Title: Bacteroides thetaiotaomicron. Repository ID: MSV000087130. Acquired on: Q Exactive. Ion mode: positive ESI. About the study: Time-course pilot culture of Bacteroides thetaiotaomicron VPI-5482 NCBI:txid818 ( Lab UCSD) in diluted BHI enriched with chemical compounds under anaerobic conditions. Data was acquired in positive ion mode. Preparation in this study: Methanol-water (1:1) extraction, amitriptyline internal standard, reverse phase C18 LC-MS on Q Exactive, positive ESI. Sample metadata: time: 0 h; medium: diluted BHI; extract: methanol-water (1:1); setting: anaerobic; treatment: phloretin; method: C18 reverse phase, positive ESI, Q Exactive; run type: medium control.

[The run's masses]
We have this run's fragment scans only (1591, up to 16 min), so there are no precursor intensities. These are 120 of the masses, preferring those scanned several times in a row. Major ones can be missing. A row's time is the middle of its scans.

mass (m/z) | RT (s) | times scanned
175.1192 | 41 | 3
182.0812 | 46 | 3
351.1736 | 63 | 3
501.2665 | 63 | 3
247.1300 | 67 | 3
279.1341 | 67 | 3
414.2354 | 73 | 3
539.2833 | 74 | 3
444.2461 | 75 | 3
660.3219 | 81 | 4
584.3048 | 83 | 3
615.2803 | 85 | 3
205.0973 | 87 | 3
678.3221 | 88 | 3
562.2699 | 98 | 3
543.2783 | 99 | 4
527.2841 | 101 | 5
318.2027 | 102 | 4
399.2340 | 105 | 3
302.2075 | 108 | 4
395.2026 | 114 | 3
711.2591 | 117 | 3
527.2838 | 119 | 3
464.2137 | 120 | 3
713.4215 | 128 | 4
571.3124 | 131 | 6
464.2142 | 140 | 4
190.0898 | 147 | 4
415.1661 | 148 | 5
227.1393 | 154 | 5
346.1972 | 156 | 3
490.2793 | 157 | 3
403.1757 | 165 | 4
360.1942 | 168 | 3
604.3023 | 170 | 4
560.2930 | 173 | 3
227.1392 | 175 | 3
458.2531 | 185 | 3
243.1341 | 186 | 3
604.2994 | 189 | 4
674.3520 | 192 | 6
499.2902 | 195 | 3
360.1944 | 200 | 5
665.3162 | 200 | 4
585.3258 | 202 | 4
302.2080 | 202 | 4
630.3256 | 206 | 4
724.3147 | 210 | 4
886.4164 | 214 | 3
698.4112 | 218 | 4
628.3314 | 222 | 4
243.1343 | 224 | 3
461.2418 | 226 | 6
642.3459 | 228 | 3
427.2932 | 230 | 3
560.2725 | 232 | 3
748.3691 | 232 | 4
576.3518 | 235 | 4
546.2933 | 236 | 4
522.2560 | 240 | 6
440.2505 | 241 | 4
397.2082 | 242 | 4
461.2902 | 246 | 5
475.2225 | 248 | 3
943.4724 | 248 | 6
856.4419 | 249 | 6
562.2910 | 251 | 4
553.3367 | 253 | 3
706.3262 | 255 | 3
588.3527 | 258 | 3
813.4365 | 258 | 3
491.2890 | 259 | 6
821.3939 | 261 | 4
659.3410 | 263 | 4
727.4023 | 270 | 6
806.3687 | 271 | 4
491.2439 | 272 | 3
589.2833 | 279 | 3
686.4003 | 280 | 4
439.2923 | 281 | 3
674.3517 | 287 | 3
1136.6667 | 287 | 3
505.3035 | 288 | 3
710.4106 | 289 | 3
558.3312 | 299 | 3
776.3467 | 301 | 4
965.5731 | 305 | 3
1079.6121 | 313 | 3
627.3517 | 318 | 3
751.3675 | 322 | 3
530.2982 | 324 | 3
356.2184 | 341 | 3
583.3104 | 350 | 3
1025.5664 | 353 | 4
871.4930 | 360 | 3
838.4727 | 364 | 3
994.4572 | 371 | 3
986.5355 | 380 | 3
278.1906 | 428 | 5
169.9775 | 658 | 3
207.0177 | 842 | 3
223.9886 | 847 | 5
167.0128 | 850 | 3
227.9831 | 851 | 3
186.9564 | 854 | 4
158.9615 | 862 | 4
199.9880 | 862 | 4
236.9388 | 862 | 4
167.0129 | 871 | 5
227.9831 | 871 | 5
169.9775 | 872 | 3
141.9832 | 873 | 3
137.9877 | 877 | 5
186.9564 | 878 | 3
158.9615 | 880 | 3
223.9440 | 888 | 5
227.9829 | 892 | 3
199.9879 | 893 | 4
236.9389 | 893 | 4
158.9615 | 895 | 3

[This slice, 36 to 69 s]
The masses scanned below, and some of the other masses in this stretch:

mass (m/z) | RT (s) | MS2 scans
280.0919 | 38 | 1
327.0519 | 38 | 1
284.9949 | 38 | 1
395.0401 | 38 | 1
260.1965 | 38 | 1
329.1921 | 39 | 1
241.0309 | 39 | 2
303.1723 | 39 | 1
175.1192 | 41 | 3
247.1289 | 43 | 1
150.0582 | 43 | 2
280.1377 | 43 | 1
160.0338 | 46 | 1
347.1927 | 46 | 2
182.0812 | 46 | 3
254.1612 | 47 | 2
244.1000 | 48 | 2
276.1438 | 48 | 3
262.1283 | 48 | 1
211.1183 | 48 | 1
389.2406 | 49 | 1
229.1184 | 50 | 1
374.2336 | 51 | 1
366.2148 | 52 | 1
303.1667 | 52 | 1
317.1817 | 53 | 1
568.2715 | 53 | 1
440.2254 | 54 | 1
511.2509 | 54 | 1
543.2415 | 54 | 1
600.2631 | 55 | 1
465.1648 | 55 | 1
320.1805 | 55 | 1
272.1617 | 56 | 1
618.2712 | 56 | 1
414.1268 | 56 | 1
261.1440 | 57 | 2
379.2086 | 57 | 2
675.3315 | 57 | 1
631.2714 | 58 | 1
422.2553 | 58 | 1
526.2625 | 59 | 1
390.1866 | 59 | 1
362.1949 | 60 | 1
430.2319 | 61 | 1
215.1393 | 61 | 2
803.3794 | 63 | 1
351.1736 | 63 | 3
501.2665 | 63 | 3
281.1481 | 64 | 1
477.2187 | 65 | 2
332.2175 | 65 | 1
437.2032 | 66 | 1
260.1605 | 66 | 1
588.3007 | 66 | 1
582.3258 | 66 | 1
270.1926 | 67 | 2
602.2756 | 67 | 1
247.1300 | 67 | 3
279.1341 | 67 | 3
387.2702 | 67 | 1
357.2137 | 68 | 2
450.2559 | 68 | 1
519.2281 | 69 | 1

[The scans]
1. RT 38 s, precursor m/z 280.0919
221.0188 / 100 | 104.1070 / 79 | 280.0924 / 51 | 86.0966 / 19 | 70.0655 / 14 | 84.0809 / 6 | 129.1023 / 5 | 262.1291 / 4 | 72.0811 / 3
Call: Tentatively Glycero-3-phosphocholine, C[N+](C)(C)CCOP(=O)([O-])OCC(O)CO (C8H20NO6P, [M+Na]+). Class: Glycerophospholipids.
Assigned peaks: 280.0924 = precursor | 221.0188 = C5H11NaO6P+ | 104.1070 = C5H14NO+ | 86.0966 = C5H12N+ | 84.0809 = C5H10N+ | 70.0655 = C4H8N+
Possible structures for C8H20NO6P [M+Na]+ (probability): Glycero-3-phosphocholine, C[N+](C)(C)CCOP(=O)([O-])OCC(O)CO: 68% | beta-glycerylphosphocholine, C[N+](C)(C)CCOP(=O)([O-])OC(CO)CO: 8% | not listed: 24%

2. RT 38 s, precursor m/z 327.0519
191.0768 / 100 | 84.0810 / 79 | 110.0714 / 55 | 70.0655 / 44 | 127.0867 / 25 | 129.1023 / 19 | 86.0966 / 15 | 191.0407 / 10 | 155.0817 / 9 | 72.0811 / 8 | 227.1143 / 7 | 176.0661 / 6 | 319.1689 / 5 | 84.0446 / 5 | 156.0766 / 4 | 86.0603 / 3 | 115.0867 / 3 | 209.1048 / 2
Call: Low-mass fragments fit 110.0714 C5H8N3+, 86.0966 C5H12N+, 84.0810 C5H10N+, 84.0446 C4H6NO+, 72.0811 C4H10N+, 70.0655 C4H8N+. Possible markers: 110.0714 (histidine immonium), 84.0810 (lysine or pipecolate immonium), 70.0655 (proline immonium). No confident formula. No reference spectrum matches.

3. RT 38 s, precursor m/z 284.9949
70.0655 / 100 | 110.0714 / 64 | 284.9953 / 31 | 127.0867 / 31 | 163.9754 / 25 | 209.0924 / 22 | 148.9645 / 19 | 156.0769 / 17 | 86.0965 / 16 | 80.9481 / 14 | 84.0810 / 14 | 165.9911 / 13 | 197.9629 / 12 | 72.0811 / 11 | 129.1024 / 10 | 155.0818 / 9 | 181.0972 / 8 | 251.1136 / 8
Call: Low-mass fragments fit 84.0810 C5H10N+, 72.0811 C4H10N+, 70.0655 C4H8N+. Possible markers: 70.0655 (proline immonium). No confident formula. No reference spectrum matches.

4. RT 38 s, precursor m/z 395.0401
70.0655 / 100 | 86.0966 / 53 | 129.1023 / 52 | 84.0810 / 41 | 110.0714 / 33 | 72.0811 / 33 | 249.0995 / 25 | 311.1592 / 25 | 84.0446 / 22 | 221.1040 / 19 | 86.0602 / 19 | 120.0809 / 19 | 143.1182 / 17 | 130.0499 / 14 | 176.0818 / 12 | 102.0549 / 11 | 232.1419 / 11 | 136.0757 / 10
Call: Low-mass fragments fit 143.1182 C7H15N2O+, 136.0757 C8H10NO+, 130.0499 C5H8NO3+, 129.1023 C6H13N2O+, 120.0809 C8H10N+, 110.0714 C5H8N3+, 102.0549 C4H8NO2+, 86.0966 C5H12N+, 86.0602 C4H8NO+, 84.0810 C5H10N+, 84.0446 C4H6NO+, 72.0811 C4H10N+, 70.0655 C4H8N+. Possible markers: 120.0809 (phenylalanine immonium), 110.0714 (histidine immonium), 86.0966 (leucine or isoleucine immonium). No confident formula. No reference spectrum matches.

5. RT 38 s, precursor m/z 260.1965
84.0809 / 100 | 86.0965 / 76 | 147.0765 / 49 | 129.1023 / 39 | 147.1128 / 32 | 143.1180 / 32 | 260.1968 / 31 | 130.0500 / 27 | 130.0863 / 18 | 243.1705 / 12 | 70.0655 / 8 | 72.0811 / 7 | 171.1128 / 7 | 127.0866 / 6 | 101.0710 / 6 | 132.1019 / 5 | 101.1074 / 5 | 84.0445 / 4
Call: Likely formula C12H25N3O3 ([M+H]+, ion C12H26N3O3+). Class: Carboxylic acids and derivatives.
Assigned peaks: 260.1968 = precursor | 243.1705 = C12H23N2O3+ | 171.1128 = C8H15N2O2+ | 147.1128 = C6H15N2O2+ | 147.0765 = C5H11N2O3+ | 143.1180 = C7H15N2O+ | 132.1019 = C6H14NO2+ | 130.0863 = C6H12NO2+ | 130.0500 = C5H8NO3+ | 129.1023 = C6H13N2O+ | 127.0866 = C6H11N2O+ | 101.1074 = C5H13N2+ | 101.0710 = C4H9N2O+ | 86.0965 = C5H12N+ | 84.0809 = C5H10N+ | 84.0445 = C4H6NO+ | 72.0811 = C4H10N+ | 70.0655 = C4H8N+
Possible structures for C12H25N3O3 [M+H]+ (probability): Lysyl-Isoleucine, CCC(C)C(NC(=O)C(N)CCCCN)C(=O)O: 9% | isoleucyl-lysine, CCC(C)C(N)C(=O)NC(CCCCN)C(=O)O: 5% | H-Lys-Leu-OH, CC(C)CC(NC(=O)C(N)CCCCN)C(=O)O: 5% | 6-amino-2-(2-aminohexanoylamino)hexanoic acid, CCCCC(N)C(=O)NC(CCCCN)C(=O)O: 3% | not listed: 78%

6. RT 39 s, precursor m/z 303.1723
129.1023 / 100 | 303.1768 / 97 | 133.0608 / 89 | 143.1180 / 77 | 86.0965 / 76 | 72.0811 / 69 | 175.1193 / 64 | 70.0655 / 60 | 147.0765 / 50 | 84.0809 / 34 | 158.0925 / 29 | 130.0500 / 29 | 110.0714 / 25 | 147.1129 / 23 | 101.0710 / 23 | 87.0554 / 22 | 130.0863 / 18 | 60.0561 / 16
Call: Low-mass fragments fit 147.1129 C6H15N2O2+, 147.0765 C5H11N2O3+, 143.1180 C7H15N2O+, 130.0863 C6H12NO2+, 130.0500 C5H8NO3+, 129.1023 C6H13N2O+, 101.0710 C4H9N2O+, 87.0554 C3H7N2O+, 86.0965 C5H12N+, 84.0809 C5H10N+, 72.0811 C4H10N+, 70.0655 C4H8N+. Possible markers: 86.0965 (leucine or isoleucine immonium), 84.0809 (lysine or pipecolate immonium), 70.0655 (proline immonium). No confident formula. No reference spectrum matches.

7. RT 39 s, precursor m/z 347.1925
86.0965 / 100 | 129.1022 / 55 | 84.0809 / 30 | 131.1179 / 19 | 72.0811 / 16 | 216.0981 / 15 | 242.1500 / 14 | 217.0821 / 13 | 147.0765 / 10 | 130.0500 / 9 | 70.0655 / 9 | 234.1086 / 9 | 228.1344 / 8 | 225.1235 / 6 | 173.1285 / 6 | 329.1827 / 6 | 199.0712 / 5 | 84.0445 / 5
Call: [M+H]+ of C14H26N4O6; a weak lead is Ile-Gln-Ser, CCC(C)C(N)C(=O)NC(CCC(N)=O)C(=O)NC(CO)C(=O)O or something close to it. Class: Polypeptides.
Assigned peaks: 329.1827 = C14H25N4O5+ | 242.1500 = C11H20N3O3+ | 234.1086 = C8H16N3O5+ | 228.1344 = C10H18N3O3+ | 225.1235 = C11H17N2O3+ | 217.0821 = C8H13N2O5+ | 216.0981 = C8H14N3O4+ | 199.0712 = C8H11N2O4+ | 173.1285 = C8H17N2O2+ | 147.0765 = C5H11N2O3+ | 131.1179 = C6H15N2O+ | 130.0500 = C5H8NO3+ | 129.1022 = C6H13N2O+ | 86.0965 = C5H12N+ | 84.0809 = C5H10N+ | 84.0445 = C4H6NO+ | 72.0811 = C4H10N+ | 70.0655 = C4H8N+
Possible structures for C14H26N4O6 [M+H]+ (probability): Ile-Gln-Ser, CCC(C)C(N)C(=O)NC(CCC(N)=O)C(=O)NC(CO)C(=O)O: 20% | Leu-Gln-Ser, CC(C)CC(N)C(=O)NC(CCC(N)=O)C(=O)NC(CO)C(=O)O: 12% | not listed: 68%

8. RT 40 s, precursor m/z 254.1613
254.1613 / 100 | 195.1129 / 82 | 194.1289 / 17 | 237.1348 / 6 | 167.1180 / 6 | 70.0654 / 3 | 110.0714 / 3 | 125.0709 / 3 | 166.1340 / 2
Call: [M+H]+ of C11H19N5O2; a weak lead is Verpacamide A, NC(N)=NCCCC1NC(=O)C2CCCN2C1=O or something close to it. Class: Carboxylic acids and derivatives.
Assigned peaks: 254.1613 = precursor | 237.1348 = C11H17N4O2+ | 195.1129 = C10H15N2O2+ | 194.1289 = C10H16N3O+ | 167.1180 = C9H15N2O+ | 70.0654 = C4H8N+

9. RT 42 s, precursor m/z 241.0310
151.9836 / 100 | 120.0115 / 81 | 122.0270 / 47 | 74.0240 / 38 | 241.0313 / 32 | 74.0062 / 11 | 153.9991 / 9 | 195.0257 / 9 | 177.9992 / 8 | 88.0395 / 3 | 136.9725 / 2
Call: [M+H]+ of Cystine (C6H12N2O4S2); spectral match. NC(CSSCC(N)C(=O)O)C(=O)O Regioisomers cannot be ruled out by MS2. Class: Organic acids and derivatives > Carboxylic acids and derivatives.
Assigned peaks: 241.0313 = precursor | 195.0257 = C5H11N2O2S2+ | 177.9992 = C5H8NO2S2+ | 153.9991 = C3H8NO2S2+ | 151.9836 = C3H6NO2S2+ | 136.9725 = C3H5O2S2+ | 122.0270 = C3H8NO2S+ | 120.0115 = C3H6NO2S+ | 88.0395 = C3H6NO2+ | 74.0240 = C2H4NO2+ | 74.0062 = C2H4NS+

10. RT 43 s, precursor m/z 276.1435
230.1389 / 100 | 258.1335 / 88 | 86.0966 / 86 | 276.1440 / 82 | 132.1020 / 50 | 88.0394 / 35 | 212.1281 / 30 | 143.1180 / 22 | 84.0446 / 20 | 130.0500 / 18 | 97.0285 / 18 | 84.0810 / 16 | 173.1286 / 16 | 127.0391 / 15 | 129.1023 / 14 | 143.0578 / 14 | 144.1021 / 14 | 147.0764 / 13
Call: Elutes with scan 8, and together they fit one molecule, C11H19N5O2, as [M+H]+ there and [M+Na]+ here. So this ion is probably C11H19N5NaO2+.
Assigned peaks: 276.1440 = precursor | 258.1335 = C11H17N5NaO+ | 230.1389 = C10H17N5Na+ | 173.1286 = C8H17N2O2+ | 144.1021 = C7H14NO2+ | 143.1180 = C7H15N2O+ | 143.0578 = C7H8N2Na+ | 132.1020 = C6H14NO2+ | 130.0500 = C6H7N2Na+• | 129.1023 = C6H13N2O+ | 127.0391 = C7H6NNa+• | 97.0285 = C5H5O2+ | 88.0394 = C3H6NO2+ | 86.0966 = C5H12N+ | 84.0810 = C5H10N+ | 84.0446 = C4H6NO+

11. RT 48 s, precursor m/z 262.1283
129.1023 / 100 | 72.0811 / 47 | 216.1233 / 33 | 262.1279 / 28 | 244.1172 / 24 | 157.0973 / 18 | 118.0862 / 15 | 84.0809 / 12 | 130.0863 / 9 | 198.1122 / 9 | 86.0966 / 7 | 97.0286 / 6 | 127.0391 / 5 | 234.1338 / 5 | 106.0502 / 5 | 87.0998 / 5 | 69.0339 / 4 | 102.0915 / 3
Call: Ion formula probably C11H20NO6+. This ion alone may not settle the call.
Assigned peaks: 262.1279 = precursor | 244.1172 = C11H18NO5+ | 234.1338 = C10H20NO5+ | 216.1233 = C10H18NO4+ | 198.1122 = C10H16NO3+ | 130.0863 = C6H12NO2+ | 127.0391 = C6H7O3+ | 118.0862 = C5H12NO2+ | 106.0502 = C3H8NO3+ | 97.0286 = C5H5O2+ | 86.0966 = C5H12N+ | 84.0809 = C5H10N+ | 72.0811 = C4H10N+

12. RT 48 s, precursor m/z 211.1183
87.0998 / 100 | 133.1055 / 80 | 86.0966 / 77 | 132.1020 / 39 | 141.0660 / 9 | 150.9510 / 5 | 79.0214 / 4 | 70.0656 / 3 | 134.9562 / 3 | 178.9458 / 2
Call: Low-mass fragments fit 141.0660 C6H9N2O2+, 132.1020 C6H14NO2+, 86.0966 C5H12N+. Possible markers: 86.0966 (leucine or isoleucine immonium). No confident formula. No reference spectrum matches.

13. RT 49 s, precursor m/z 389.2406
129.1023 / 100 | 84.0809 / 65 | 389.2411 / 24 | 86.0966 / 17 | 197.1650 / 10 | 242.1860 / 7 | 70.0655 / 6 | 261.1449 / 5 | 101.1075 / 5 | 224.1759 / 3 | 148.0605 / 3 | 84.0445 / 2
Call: [M+H]+ of C17H32N4O6; a weak lead is Lys-Ile-Glu, CCC(C)C(NC(=O)C(N)CCCCN)C(=O)NC(CCC(=O)O)C(=O)O or something close to it. Class: Polypeptides.
Assigned peaks: 389.2411 = precursor | 261.1449 = C11H21N2O5+ | 242.1860 = C12H24N3O2+ | 197.1650 = C11H21N2O+ | 129.1023 = C6H13N2O+ | 101.1075 = C5H13N2+ | 86.0966 = C5H12N+ | 84.0809 = C5H10N+ | 70.0655 = C4H8N+
Possible structures for C17H32N4O6 [M+H]+ (probability): Lys-Ile-Glu, CCC(C)C(NC(=O)C(N)CCCCN)C(=O)NC(CCC(=O)O)C(=O)O: 30% | Lys-Leu-Glu, CC(C)CC(NC(=O)C(N)CCCCN)C(=O)NC(CCC(=O)O)C(=O)O: 11% | not listed: 59%

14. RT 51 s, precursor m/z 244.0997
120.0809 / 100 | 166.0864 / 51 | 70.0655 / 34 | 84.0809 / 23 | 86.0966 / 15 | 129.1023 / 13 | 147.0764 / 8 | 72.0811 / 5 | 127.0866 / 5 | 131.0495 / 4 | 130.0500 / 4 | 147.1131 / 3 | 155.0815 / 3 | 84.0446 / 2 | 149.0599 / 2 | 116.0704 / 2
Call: Low-mass fragments fit 147.0764 C5H11N2O3+, 120.0809 C8H10N+, 86.0966 C5H12N+, 84.0809 C5H10N+, 72.0811 C4H10N+, 70.0655 C4H8N+. Possible markers: 120.0809 (phenylalanine immonium), 84.0809 (lysine or pipecolate immonium), 70.0655 (proline immonium). Candidate ion formulas, none certain: C11H18NO3S+, score 0.34. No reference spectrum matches.

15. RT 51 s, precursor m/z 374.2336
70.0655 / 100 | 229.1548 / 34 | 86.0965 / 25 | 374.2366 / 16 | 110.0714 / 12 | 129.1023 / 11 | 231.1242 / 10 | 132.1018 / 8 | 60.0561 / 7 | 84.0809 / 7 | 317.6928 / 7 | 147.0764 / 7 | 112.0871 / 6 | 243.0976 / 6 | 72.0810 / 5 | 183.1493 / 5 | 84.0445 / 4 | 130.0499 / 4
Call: Low-mass fragments fit 147.0764 C5H11N2O3+, 129.1023 C6H13N2O+, 112.0871 C5H10N3+, 110.0714 C5H8N3+, 86.0965 C5H12N+, 84.0809 C5H10N+, 72.0810 C4H10N+, 70.0655 C4H8N+. Possible markers: 86.0965 (leucine or isoleucine immonium), 70.0655 (proline immonium). No confident formula. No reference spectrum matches.

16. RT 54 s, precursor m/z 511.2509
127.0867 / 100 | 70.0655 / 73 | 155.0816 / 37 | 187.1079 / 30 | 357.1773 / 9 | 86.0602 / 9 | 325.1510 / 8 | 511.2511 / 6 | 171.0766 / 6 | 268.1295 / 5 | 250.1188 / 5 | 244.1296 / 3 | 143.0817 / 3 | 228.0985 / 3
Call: [M+H]+ of C22H34N6O8; a weak lead is CC(NC(=O)C1CCCN1C(=O)CNC(=O)C1CC(O)CN1C(=O)C1CCCN1C(=O)CN)C(=O)O or something close to it. Class: Polypeptides.
Assigned peaks: 511.2511 = precursor | 357.1773 = C15H25N4O6+ | 325.1510 = C14H21N4O5+ | 268.1295 = C12H18N3O4+ | 250.1188 = C12H16N3O3+ | 187.1079 = C8H15N2O3+ | 171.0766 = C7H11N2O3+ | 155.0816 = C7H11N2O2+ | 127.0867 = C6H11N2O+ | 86.0602 = C4H8NO+ | 70.0655 = C4H8N+

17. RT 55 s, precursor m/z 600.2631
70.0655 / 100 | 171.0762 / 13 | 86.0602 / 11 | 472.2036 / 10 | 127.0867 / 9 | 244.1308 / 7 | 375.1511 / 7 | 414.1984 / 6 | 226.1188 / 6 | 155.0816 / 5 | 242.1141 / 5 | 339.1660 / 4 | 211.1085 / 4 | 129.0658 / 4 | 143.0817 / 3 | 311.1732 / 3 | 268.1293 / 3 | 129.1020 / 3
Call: Low-mass fragments fit 171.0762 C7H11N2O3+, 155.0816 C7H11N2O2+, 127.0867 C6H11N2O+, 86.0602 C4H8NO+, 70.0655 C4H8N+. Possible markers: 70.0655 (proline immonium). Candidate ion formulas, none certain: C23H42N3O15+, score 0.23. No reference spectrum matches.

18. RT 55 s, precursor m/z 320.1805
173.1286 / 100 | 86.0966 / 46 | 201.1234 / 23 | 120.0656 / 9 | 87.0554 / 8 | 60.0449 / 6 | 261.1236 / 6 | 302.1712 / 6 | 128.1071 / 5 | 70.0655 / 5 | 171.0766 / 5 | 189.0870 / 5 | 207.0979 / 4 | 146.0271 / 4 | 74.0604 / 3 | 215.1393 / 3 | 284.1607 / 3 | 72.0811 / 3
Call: Likely formula C13H25N3O6 ([M+H]+, ion C13H26N3O6+). Class: Polypeptides.
Assigned peaks: 302.1712 = C13H24N3O5+ | 201.1234 = C9H17N2O3+ | 189.0870 = C7H13N2O4+ | 173.1286 = C8H17N2O2+ | 171.0766 = C7H11N2O3+ | 128.1071 = C7H14NO+ | 120.0656 = C4H10NO3+ | 87.0554 = C3H7N2O+ | 86.0966 = C5H12N+ | 70.0655 = C4H8N+ | 60.0449 = C2H6NO+

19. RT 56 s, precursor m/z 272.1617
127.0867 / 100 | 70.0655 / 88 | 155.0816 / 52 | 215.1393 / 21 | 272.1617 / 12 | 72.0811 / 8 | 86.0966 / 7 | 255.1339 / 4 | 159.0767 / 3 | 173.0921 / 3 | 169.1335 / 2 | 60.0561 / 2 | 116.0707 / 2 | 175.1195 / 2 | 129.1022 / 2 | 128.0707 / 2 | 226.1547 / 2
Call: [M+H]+ of C12H21N3O4; a weak lead is Gly-Pro-Val, CC(C)C(NC(=O)C1CCCN1C(=O)CN)C(=O)O or something close to it. Class: Polypeptides.
Assigned peaks: 272.1617 = precursor | 215.1393 = C10H19N2O3+ | 155.0816 = C7H11N2O2+ | 127.0867 = C6H11N2O+ | 86.0966 = C5H12N+ | 72.0811 = C4H10N+ | 70.0655 = C4H8N+

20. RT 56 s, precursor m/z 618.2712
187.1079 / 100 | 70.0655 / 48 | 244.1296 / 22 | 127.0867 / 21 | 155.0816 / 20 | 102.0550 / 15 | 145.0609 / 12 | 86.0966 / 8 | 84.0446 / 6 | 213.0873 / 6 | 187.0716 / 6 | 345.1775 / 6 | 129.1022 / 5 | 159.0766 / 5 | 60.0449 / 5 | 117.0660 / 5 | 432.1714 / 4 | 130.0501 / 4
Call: Ion formula probably C24H40N7O12+.
Assigned peaks: 432.1714 = C16H26N5O9+ | 213.0873 = C9H13N2O4+ | 187.1079 = C8H15N2O3+ | 187.0716 = C7H11N2O4+ | 159.0766 = C6H11N2O3+ | 155.0816 = C7H11N2O2+ | 145.0609 = C5H9N2O3+ | 130.0501 = C5H8NO3+ | 129.1022 = C6H13N2O+ | 127.0867 = C6H11N2O+ | 117.0660 = C4H9N2O2+ | 102.0550 = C4H8NO2+ | 86.0966 = C5H12N+ | 84.0446 = C4H6NO+ | 70.0655 = C4H8N+ | 60.0449 = C2H6NO+

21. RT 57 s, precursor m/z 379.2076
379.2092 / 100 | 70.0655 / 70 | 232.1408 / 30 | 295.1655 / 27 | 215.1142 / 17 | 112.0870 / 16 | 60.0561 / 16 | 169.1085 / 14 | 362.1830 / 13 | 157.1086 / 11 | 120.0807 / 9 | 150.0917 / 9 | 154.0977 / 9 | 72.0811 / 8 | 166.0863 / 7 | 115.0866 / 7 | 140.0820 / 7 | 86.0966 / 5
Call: Likely Arg-Gly-Phe, NC(N)=NCCCC(N)C(=O)NCC(=O)NC(Cc1ccccc1)C(=O)O or a close isomer (C17H26N6O4, [M+H]+). Class: Polypeptides.
Assigned peaks: 379.2092 = precursor | 362.1830 = C17H24N5O4+ | 232.1408 = C8H18N5O3+ | 215.1142 = C8H15N4O3+ | 169.1085 = C7H13N4O+ | 166.0863 = C9H12NO2+ | 157.1086 = C6H13N4O+ | 154.0977 = C7H12N3O+ | 150.0917 = C9H12NO+ | 140.0820 = C6H10N3O+ | 120.0807 = C8H10N+ | 115.0866 = C5H11N2O+ | 112.0870 = C5H10N3+ | 86.0966 = C5H12N+ | 72.0811 = C4H10N+ | 70.0655 = C4H8N+

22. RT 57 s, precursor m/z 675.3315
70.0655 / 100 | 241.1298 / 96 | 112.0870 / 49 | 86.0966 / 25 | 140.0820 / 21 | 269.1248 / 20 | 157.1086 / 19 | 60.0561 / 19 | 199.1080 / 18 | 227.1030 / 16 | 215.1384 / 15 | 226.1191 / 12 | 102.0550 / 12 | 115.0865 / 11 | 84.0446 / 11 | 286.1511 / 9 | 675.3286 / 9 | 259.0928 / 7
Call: [M+H]+ of C27H46N8O12; a weak lead is CC(C)CC(NC(=O)C(CCC(=O)O)NC(=O)C(N)CCCN=C(N)N)C(=O)NC(CCC(=O)O)C(=O)NC(CCC(=O)O)C(=O)O or something close to it. Class: Polypeptides.
Assigned peaks: 675.3286 = precursor | 241.1298 = C10H17N4O3+ | 227.1030 = C10H15N2O4+ | 226.1191 = C10H16N3O3+ | 215.1384 = C10H19N2O3+ | 199.1080 = C9H15N2O3+ | 157.1086 = C6H13N4O+ | 140.0820 = C6H10N3O+ | 115.0865 = C5H11N2O+ | 112.0870 = C5H10N3+ | 102.0550 = C4H8NO2+ | 86.0966 = C5H12N+ | 84.0446 = C4H6NO+ | 70.0655 = C4H8N+

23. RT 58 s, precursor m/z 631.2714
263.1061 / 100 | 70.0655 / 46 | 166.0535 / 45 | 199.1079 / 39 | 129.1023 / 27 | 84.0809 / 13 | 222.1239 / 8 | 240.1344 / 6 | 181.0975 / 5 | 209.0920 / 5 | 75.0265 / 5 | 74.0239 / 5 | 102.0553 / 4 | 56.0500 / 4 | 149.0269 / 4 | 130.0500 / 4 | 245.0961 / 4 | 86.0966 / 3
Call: Low-mass fragments fit 129.1023 C6H13N2O+, 84.0809 C5H10N+, 70.0655 C4H8N+. Possible markers: 70.0655 (proline immonium). No confident formula. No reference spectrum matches.

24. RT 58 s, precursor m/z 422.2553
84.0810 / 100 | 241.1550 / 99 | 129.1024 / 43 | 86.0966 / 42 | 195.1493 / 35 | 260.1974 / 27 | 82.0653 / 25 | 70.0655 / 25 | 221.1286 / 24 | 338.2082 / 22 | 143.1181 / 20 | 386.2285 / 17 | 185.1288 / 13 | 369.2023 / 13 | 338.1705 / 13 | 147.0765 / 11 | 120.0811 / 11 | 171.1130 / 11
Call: Low-mass fragments fit 171.1130 C8H15N2O2+, 147.0765 C5H11N2O3+, 143.1181 C7H15N2O+, 129.1024 C6H13N2O+, 120.0811 C8H10N+, 86.0966 C5H12N+, 84.0810 C5H10N+, 82.0653 C5H8N+, 70.0655 C4H8N+. Possible markers: 86.0966 (leucine or isoleucine immonium), 84.0810 (lysine or pipecolate immonium), 70.0655 (proline immonium). No confident formula. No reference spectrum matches.

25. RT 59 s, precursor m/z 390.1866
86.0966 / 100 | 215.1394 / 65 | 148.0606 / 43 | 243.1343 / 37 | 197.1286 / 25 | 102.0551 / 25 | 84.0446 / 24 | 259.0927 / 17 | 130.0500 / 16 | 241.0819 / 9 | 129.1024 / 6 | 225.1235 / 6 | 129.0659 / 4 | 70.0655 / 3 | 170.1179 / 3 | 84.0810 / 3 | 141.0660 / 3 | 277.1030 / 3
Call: [M+H]+ of C16H27N3O8; a weak lead is Leu-Glu-Glu, CC(C)CC(N)C(=O)NC(CCC(=O)O)C(=O)NC(CCC(=O)O)C(=O)O or something close to it. Class: Polypeptides.
Assigned peaks: 259.0927 = C10H15N2O6+ | 243.1343 = C11H19N2O4+ | 241.0819 = C10H13N2O5+ | 225.1235 = C11H17N2O3+ | 215.1394 = C10H19N2O3+ | 197.1286 = C10H17N2O2+ | 148.0606 = C5H10NO4+ | 130.0500 = C5H8NO3+ | 129.1024 = C6H13N2O+ | 129.0659 = C5H9N2O2+ | 102.0551 = C4H8NO2+ | 86.0966 = C5H12N+ | 84.0446 = C4H6NO+
Possible structures for C16H27N3O8 [M+H]+ (probability): Leu-Glu-Glu, CC(C)CC(N)C(=O)NC(CCC(=O)O)C(=O)NC(CCC(=O)O)C(=O)O: 40% | Ile-Glu-Glu, CCC(C)C(N)C(=O)NC(CCC(=O)O)C(=O)NC(CCC(=O)O)C(=O)O: 6% | not listed: 54%

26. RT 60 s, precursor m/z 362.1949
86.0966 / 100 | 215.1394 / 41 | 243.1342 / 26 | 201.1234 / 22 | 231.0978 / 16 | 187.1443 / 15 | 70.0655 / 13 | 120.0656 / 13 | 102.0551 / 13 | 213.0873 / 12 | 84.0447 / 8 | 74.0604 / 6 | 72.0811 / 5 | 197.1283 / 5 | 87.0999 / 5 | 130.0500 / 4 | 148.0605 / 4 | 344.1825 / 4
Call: Likely formula C15H27N3O7 ([M+H]+, ion C15H28N3O7+). Class: Polypeptides.
Assigned peaks: 243.1342 = C11H19N2O4+ | 231.0978 = C9H15N2O5+ | 215.1394 = C10H19N2O3+ | 213.0873 = C9H13N2O4+ | 201.1234 = C9H17N2O3+ | 197.1283 = C10H17N2O2+ | 187.1443 = C9H19N2O2+ | 130.0500 = C5H8NO3+ | 120.0656 = C4H10NO3+ | 102.0551 = C4H8NO2+ | 86.0966 = C5H12N+ | 84.0447 = C4H6NO+ | 74.0604 = C3H8NO+ | 72.0811 = C4H10N+ | 70.0655 = C4H8N+
Possible structures for C15H27N3O7 [M+H]+ (probability): Leu-Glu-Thr, CC(C)CC(N)C(=O)NC(CCC(=O)O)C(=O)NC(C(=O)O)C(C)O: 9% | Ile-Glu-Thr, CCC(C)C(N)C(=O)NC(CCC(=O)O)C(=O)NC(C(=O)O)C(C)O: 5% | Leu-Thr-Glu, CC(C)CC(N)C(=O)NC(C(=O)NC(CCC(=O)O)C(=O)O)C(C)O: 4% | not listed: 82%

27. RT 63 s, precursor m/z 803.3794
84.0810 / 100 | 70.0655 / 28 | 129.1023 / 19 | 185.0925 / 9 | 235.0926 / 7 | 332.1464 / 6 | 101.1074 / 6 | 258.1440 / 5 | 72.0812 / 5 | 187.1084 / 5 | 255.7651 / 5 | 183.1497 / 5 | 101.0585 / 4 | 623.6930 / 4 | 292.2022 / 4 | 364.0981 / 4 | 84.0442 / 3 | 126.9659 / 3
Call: Likely formula C33H54N8O15 ([M+H]+, ion C33H55N8O15+).
Assigned peaks: 235.0926 = C8H15N2O6+ | 187.1084 = C8H15N2O3+ | 185.0925 = C8H13N2O3+ | 183.1497 = C10H19N2O+ | 129.1023 = C6H13N2O+ | 101.1074 = C5H13N2+ | 84.0810 = C5H10N+ | 72.0812 = C4H10N+ | 70.0655 = C4H8N+
Possible structures for C33H54N8O15 [M+H]+ (probability): CC(C)C(NC(=O)C(CC(=O)O)NC(=O)C(CCC(=O)O)NC(=O)C(N)CCCCN)C(=O)N1CCCC1C(=O)NC(CO)C(=O)NC(CCC(=O)O)C(=O)O (in silico): 20% | not listed: 80%

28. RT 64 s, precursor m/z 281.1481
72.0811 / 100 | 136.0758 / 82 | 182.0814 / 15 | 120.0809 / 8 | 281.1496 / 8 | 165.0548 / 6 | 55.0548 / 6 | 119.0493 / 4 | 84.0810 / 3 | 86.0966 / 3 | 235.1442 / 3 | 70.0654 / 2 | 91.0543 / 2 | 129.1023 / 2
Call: Likely formula C14H20N2O4 ([M+H]+, ion C14H21N2O4+).
Assigned peaks: 281.1496 = precursor | 182.0814 = C9H12NO3+ | 165.0548 = C9H9O3+ | 136.0758 = C8H10NO+ | 120.0809 = C8H10N+ | 119.0493 = C8H7O+ | 72.0811 = C4H10N+ | 55.0548 = C4H7+

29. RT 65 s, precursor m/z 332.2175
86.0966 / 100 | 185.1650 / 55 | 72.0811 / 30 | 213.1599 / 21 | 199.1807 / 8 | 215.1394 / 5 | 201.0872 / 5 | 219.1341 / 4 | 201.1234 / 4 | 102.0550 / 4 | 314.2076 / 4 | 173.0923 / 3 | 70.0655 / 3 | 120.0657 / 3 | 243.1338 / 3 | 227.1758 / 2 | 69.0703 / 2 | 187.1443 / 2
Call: Likely formula C15H29N3O5 ([M+H]+, ion C15H30N3O5+). Class: Polypeptides.
Assigned peaks: 215.1394 = C10H19N2O3+ | 213.1599 = C11H21N2O2+ | 201.0872 = C8H13N2O4+ | 199.1807 = C11H23N2O+ | 185.1650 = C10H21N2O+ | 86.0966 = C5H12N+ | 72.0811 = C4H10N+
Possible structures for C15H29N3O5 [M+H]+ (probability): Ile-Ile-Ser, CCC(C)C(N)C(=O)NC(C(=O)NC(CO)C(=O)O)C(C)CC: 9% | Ile-Leu-Ser, CCC(C)C(N)C(=O)NC(CC(C)C)C(=O)NC(CO)C(=O)O: 8% | Leu-Ile-Ser, CCC(C)C(NC(=O)C(N)CC(C)C)C(=O)NC(CO)C(=O)O: 7% | Leu-Leu-Ser, CC(C)CC(N)C(=O)NC(CC(C)C)C(=O)NC(CO)C(=O)O: 5% | not listed: 71%

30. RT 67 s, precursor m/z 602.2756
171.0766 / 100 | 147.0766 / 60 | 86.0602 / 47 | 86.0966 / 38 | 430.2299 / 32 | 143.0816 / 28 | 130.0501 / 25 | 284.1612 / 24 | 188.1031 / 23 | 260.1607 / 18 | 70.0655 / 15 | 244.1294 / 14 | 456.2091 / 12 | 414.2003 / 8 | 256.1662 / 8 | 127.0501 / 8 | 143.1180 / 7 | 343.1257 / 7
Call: Low-mass fragments fit 171.0766 C7H11N2O3+, 147.0766 C5H11N2O3+, 143.1180 C7H15N2O+, 143.0816 C6H11N2O2+, 130.0501 C5H8NO3+, 127.0501 C5H7N2O2+, 86.0966 C5H12N+, 86.0602 C4H8NO+, 70.0655 C4H8N+. Possible markers: 86.0966 (leucine or isoleucine immonium). No confident formula. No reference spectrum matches.

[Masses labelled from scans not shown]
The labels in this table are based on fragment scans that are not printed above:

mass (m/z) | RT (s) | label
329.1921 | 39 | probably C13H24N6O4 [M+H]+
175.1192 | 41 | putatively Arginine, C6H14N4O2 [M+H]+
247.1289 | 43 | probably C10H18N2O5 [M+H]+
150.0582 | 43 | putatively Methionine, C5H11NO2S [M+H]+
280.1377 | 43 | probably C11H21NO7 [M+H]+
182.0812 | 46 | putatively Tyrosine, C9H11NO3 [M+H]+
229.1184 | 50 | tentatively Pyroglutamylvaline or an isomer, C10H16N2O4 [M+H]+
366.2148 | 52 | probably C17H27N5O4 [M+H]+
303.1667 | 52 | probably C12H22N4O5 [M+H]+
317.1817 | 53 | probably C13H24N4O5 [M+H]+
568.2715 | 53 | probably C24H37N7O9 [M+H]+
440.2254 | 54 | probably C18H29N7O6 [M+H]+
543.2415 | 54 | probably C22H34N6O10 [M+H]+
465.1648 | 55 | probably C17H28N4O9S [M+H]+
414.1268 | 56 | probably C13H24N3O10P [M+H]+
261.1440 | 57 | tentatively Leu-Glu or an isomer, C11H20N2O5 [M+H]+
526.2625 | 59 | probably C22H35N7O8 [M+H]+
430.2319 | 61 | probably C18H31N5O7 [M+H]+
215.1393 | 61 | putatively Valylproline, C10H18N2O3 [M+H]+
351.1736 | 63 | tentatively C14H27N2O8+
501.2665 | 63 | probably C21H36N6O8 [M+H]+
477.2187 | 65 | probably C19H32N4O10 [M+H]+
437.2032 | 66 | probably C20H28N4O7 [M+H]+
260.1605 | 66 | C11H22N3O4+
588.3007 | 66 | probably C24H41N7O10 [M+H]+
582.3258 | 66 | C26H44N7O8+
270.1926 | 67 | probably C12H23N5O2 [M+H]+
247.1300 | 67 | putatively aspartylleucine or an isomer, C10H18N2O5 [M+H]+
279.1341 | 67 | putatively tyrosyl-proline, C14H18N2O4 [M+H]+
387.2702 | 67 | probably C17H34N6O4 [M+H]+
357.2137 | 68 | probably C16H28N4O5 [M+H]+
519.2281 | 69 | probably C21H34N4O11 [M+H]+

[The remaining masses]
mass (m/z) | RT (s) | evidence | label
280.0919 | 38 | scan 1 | tentatively Glycero-3-phosphocholine, C8H20NO6P [M+Na]+
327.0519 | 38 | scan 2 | unassigned
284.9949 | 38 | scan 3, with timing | probably [M+2Na-H]+ of the molecule that gives 241.0309 (putatively Cystine)
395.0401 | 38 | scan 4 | unassigned
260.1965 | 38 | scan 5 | probably C12H25N3O3 [M+H]+
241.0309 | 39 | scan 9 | putatively Cystine, C6H12N2O4S2 [M+H]+
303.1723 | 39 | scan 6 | unassigned
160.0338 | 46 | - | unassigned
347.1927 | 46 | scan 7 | tentatively Ile-Gln-Ser or an isomer, C14H26N4O6 [M+H]+
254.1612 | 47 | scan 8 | tentatively Verpacamide A or an isomer, C11H19N5O2 [M+H]+
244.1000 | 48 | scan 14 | unassigned
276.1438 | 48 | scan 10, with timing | probably [M+Na]+ of the molecule that gives 254.1612 (tentatively Verpacamide A or an isomer)
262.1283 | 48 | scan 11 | tentatively C11H20NO6+
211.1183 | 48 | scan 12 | unassigned
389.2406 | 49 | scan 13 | tentatively Lys-Ile-Glu or an isomer, C17H32N4O6 [M+H]+
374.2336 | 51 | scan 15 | unassigned
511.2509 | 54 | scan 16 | tentatively CC(NC(=O)C1CCCN1C(=O)CNC(=O)C1CC(O)CN1C(=O)C1CCCN1C(=O)CN)C(=O)O or an isomer, C22H34N6O8 [M+H]+
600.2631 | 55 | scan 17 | unassigned
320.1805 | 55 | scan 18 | probably C13H25N3O6 [M+H]+
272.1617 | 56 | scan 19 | tentatively Gly-Pro-Val or an isomer, C12H21N3O4 [M+H]+
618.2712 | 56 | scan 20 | tentatively C24H40N7O12+
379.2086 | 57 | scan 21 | likely Arg-Gly-Phe or an isomer, C17H26N6O4 [M+H]+
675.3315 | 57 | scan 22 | tentatively CC(C)CC(NC(=O)C(CCC(=O)O)NC(=O)C(N)CCCN=C(N)N)C(=O)NC(CCC(=O)O)C(=O)NC(CCC(=O)O)C(=O)O or an isomer, C27H46N8O12 [M+H]+
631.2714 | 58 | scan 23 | unassigned
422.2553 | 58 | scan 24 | unassigned
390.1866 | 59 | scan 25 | tentatively Leu-Glu-Glu or an isomer, C16H27N3O8 [M+H]+
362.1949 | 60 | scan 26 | probably C15H27N3O7 [M+H]+
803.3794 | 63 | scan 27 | probably C33H54N8O15 [M+H]+
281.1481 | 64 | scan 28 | probably C14H20N2O4 [M+H]+
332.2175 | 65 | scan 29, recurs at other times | probably C15H29N3O5 [M+H]+ (perhaps background, or a peak's tail)
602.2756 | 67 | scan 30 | unassigned
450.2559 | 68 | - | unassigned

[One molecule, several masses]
- At 39 s, 2 masses probably come from one molecule, putatively Cystine (C6H12N2O4S2): 241.0309 [M+H]+ and 284.9949 [M+2Na-H]+.
- At 47 s, 2 masses probably come from one molecule, tentatively Verpacamide A or an isomer (C11H19N5O2): 254.1612 [M+H]+ and 276.1438 [M+Na]+.